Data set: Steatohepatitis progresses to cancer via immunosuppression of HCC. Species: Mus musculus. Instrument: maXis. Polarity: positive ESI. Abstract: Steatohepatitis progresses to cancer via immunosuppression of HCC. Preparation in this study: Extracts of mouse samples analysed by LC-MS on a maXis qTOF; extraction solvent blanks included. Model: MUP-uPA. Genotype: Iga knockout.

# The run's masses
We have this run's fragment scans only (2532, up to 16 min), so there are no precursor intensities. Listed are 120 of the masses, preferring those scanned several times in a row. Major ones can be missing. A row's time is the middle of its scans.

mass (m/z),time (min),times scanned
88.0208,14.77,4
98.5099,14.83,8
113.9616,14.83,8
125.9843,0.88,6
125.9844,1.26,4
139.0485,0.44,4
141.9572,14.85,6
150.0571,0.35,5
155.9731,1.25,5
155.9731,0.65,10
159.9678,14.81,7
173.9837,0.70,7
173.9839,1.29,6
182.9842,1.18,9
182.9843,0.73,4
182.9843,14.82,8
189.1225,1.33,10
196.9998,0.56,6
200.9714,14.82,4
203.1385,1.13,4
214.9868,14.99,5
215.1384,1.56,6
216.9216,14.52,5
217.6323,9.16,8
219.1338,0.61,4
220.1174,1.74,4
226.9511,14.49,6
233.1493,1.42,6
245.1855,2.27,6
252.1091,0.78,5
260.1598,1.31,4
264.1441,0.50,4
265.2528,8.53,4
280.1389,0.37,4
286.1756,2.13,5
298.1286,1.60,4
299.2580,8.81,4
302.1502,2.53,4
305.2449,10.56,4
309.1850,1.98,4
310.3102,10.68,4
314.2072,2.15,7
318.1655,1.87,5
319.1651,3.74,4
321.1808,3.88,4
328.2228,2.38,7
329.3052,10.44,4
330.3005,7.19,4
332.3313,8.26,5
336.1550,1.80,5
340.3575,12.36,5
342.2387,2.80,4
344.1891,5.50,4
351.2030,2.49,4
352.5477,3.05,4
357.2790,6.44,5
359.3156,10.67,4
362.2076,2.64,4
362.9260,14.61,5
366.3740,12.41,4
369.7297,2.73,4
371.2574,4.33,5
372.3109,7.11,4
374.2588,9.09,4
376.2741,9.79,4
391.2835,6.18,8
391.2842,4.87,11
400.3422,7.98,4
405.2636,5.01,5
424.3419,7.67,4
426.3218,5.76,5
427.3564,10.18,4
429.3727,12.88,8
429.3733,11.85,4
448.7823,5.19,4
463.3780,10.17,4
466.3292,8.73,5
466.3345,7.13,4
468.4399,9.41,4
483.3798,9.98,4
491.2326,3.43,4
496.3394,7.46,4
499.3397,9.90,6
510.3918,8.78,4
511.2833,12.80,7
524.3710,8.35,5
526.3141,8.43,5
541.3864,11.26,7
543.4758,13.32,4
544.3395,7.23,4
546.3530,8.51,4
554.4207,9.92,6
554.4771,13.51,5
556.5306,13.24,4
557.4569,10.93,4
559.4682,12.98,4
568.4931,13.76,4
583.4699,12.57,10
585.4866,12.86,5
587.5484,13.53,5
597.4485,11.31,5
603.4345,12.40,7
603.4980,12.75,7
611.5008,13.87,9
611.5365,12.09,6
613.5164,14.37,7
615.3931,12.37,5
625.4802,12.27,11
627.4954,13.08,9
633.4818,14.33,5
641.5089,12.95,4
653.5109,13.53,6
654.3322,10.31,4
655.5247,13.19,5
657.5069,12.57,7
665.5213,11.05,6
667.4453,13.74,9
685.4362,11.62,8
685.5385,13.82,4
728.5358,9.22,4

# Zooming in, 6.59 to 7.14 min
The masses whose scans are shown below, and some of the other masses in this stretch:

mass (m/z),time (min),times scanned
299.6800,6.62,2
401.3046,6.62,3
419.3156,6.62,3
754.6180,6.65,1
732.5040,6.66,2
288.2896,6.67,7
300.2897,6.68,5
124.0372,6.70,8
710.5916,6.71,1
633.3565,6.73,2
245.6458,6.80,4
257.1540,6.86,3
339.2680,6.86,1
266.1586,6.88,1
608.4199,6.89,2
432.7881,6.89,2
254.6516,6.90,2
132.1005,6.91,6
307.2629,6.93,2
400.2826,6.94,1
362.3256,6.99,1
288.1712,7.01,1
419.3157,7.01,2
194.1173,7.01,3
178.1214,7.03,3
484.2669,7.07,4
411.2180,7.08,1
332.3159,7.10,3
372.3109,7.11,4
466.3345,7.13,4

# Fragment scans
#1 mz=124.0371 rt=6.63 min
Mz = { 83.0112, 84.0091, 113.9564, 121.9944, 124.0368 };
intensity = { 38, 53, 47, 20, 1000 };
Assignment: Tentative composition C4H7NNaO2+.

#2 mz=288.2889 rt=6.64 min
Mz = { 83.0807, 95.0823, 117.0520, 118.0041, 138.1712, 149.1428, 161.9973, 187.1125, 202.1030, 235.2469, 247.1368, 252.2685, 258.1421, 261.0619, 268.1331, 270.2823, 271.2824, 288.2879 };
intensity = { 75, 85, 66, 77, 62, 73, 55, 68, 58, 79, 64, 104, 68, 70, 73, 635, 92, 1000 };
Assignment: Tentative composition C17H38NO2+.

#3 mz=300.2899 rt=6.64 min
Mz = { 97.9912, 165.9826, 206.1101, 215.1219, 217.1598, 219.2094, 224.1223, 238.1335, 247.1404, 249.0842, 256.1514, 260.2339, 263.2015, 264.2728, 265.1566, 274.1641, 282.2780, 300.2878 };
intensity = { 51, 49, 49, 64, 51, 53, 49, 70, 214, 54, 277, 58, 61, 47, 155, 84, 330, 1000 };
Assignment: Ion formula C18H38NO2+; adduct and structure open.

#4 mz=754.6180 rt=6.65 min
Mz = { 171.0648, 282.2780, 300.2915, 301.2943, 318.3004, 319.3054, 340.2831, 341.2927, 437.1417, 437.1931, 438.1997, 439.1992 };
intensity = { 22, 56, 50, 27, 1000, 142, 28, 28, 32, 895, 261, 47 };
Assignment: Tentative composition C44H84NO8+. A better scan would help confirm this. Some main peaks are unassigned, so the spectrum may be mixed.

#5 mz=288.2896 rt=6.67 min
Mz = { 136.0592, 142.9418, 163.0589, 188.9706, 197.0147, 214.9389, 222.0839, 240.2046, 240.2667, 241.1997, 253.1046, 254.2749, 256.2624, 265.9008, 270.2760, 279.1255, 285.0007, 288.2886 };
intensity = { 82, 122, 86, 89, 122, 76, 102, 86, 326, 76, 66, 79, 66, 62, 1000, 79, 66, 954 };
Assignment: C17H38NO2+; most likely C17H37NO2 as [M+H]+. No structure assigned.

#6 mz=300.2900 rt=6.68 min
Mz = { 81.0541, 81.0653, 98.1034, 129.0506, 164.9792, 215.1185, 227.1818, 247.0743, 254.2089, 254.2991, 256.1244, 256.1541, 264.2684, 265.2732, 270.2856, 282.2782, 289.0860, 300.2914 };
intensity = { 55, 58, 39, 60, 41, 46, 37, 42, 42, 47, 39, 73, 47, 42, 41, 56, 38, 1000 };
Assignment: Ion formula C18H38NO2+; adduct and structure open.

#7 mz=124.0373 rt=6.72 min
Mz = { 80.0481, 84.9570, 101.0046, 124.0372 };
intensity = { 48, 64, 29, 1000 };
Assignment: Likely inorganic or metal-containing ion. A better scan would help confirm this.

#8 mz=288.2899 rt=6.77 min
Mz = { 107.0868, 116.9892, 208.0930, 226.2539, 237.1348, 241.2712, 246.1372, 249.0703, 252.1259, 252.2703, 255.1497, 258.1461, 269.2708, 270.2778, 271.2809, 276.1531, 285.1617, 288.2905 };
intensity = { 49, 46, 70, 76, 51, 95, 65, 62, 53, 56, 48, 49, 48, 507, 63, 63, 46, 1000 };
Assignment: Ion formula C17H38NO2+; adduct and structure open.
Assigned peaks:
- 288.2905 = C17H38NO2+ (precursor)
- 270.2778 = C17H36NO+ loss of H2O
- 226.2539 = C15H32N+ loss of C2H6O2

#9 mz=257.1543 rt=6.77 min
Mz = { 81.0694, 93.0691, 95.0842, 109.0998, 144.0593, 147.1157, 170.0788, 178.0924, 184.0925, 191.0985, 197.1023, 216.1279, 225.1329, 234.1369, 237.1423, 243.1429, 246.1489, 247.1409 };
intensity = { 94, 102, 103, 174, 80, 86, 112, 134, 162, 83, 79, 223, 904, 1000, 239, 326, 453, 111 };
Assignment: Low-mass fragments fit 81.0694 C6H9+.

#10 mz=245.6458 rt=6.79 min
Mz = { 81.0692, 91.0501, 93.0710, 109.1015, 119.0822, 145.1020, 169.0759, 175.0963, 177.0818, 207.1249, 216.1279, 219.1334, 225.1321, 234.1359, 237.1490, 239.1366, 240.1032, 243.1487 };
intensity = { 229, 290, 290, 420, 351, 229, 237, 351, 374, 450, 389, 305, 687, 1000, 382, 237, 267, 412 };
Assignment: No annotation.

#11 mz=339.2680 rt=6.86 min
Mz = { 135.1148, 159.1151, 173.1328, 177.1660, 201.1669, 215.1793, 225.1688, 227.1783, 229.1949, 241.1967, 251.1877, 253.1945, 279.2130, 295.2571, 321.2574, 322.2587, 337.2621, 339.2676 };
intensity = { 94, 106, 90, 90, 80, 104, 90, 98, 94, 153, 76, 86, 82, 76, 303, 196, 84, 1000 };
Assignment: Tentative composition C24H35O+.

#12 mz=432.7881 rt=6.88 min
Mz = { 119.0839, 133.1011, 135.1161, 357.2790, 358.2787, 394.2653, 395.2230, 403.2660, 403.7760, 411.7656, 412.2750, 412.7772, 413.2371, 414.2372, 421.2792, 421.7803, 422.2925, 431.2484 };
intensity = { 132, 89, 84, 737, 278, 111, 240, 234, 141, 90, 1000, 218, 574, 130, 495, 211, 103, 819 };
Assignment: Low-mass fragments fit 135.1161 C10H15+, 133.1011 C10H13+.

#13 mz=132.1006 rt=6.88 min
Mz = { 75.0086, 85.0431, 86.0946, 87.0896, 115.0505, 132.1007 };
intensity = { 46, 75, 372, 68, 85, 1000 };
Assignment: Precursor loses CH2O2 to 86.0946.

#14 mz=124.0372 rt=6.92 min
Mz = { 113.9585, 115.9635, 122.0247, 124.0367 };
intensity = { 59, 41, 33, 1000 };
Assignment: Likely inorganic or metal-containing ion. A better scan would help confirm this.

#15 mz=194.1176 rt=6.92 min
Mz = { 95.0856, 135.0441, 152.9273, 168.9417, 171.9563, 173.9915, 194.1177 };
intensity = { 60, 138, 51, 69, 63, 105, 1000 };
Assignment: Tentative composition C11H16NO2+.

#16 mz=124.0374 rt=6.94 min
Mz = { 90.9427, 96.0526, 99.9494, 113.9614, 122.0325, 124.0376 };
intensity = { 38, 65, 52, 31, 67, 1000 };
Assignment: Likely inorganic or metal-containing ion. A better scan would help confirm this.

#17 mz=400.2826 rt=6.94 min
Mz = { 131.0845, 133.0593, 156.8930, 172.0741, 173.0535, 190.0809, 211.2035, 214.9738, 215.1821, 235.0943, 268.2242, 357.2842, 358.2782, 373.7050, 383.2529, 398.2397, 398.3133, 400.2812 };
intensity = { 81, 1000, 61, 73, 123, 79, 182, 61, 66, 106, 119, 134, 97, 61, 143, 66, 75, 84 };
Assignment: Tentative composition C20H38N3O5+. A better scan would help confirm this.

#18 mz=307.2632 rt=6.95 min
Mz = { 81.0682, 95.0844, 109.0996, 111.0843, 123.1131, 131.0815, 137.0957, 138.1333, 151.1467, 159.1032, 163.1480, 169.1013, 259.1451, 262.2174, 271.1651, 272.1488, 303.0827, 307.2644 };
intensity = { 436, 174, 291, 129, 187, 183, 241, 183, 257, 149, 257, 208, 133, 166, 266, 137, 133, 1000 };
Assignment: Ion formula C20H35O2+; adduct and structure open. Some main peaks are unassigned, so the spectrum may be mixed.

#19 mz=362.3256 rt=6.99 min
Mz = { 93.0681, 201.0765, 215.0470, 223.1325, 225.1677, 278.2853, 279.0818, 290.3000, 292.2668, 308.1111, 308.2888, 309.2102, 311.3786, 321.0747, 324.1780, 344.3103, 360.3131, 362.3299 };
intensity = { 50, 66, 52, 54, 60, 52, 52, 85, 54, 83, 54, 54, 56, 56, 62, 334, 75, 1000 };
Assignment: Unknown.

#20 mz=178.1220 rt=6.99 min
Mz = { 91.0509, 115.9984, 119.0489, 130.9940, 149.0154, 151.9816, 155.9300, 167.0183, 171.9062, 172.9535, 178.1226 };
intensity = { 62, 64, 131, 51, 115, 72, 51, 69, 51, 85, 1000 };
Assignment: Tentative composition C11H16NO+.

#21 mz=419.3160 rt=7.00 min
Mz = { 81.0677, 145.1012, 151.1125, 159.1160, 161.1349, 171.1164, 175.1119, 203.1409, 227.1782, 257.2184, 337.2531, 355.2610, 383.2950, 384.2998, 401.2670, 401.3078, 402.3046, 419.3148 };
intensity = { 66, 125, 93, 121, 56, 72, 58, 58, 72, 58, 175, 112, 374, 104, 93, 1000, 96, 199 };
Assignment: Ion formula C26H43O4+; adduct and structure open.

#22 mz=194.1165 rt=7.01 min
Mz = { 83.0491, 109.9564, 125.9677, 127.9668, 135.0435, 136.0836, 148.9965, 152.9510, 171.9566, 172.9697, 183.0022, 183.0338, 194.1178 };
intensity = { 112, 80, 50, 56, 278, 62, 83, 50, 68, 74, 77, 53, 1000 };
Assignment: Ion formula C11H16NO2+; adduct and structure open. A better scan would help confirm this.

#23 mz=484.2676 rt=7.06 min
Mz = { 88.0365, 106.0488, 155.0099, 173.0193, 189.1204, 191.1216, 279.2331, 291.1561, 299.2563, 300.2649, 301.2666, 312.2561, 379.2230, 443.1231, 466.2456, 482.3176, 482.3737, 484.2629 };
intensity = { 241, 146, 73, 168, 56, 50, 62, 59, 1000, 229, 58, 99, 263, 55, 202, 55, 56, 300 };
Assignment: Likely the lipid LPS 15:0 (C21H42NO9P, [M+H]+).
Assigned peaks:
- 484.2629 = C21H43NO9P+ (precursor)
- 379.2230 = C18H36O6P+
- 299.2563 = C18H35O3+
- 279.2331 = C18H31O2+
- 155.0099 = C3H8O5P+
- 106.0488 = C3H8NO3+

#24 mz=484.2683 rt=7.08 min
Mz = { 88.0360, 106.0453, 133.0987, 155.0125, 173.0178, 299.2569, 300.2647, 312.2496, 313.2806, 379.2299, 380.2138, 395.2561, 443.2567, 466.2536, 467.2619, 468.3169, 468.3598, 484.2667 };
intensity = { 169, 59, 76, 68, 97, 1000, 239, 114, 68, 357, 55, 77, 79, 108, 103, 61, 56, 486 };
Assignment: A weak lead: LPS 15:0, C21H42NO9P, [M+H]+.
Assigned peaks:
- 484.2667 = C21H43NO9P+ (precursor)
- 466.2536 = C21H41NO8P+ loss of H2O
- 395.2561 = C19H40O6P+ loss of C2H3NO3
- 299.2569 = C18H35O3+

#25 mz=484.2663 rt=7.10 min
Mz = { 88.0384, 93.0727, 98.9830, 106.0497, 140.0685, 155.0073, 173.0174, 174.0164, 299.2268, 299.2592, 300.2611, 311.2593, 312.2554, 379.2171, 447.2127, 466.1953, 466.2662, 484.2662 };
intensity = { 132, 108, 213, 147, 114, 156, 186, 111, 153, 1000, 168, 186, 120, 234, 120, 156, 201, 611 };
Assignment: A weak lead: LPS 15:0, C21H42NO9P, [M+H]+.

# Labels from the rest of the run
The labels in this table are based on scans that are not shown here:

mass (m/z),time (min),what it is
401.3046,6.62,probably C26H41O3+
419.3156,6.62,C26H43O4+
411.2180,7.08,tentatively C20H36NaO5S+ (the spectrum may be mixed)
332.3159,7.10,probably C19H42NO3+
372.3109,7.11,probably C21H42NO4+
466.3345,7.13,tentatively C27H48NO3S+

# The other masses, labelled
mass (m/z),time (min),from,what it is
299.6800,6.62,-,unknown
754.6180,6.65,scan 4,tentatively C44H84NO8+ (the spectrum may be mixed)
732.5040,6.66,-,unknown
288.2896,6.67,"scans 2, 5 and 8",probably C17H37NO2 [M+H]+
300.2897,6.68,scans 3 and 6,probably C18H38NO2+
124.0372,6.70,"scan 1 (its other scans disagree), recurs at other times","tentatively C4H7NNaO2+ (perhaps background, or a peak's tail)"
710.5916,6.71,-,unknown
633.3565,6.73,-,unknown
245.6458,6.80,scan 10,unknown
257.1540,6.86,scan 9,unknown
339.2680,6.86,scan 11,tentatively C24H35O+
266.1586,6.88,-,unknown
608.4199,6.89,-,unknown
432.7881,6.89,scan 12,unknown
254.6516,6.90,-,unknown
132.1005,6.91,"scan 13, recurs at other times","unknown (perhaps background, or a peak's tail)"
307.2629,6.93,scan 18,probably C20H35O2+ (the spectrum may be mixed)
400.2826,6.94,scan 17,tentatively C20H38N3O5+
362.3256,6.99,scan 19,unknown
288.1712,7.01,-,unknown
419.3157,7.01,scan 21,probably C26H43O4+
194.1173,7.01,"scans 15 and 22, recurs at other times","tentatively C11H16NO2+ (perhaps background, or a peak's tail)"
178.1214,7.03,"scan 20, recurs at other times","tentatively C11H16NO+ (perhaps background, or a peak's tail)"
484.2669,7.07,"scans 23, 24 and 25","likely LPS 15:0, C21H42NO9P [M+H]+"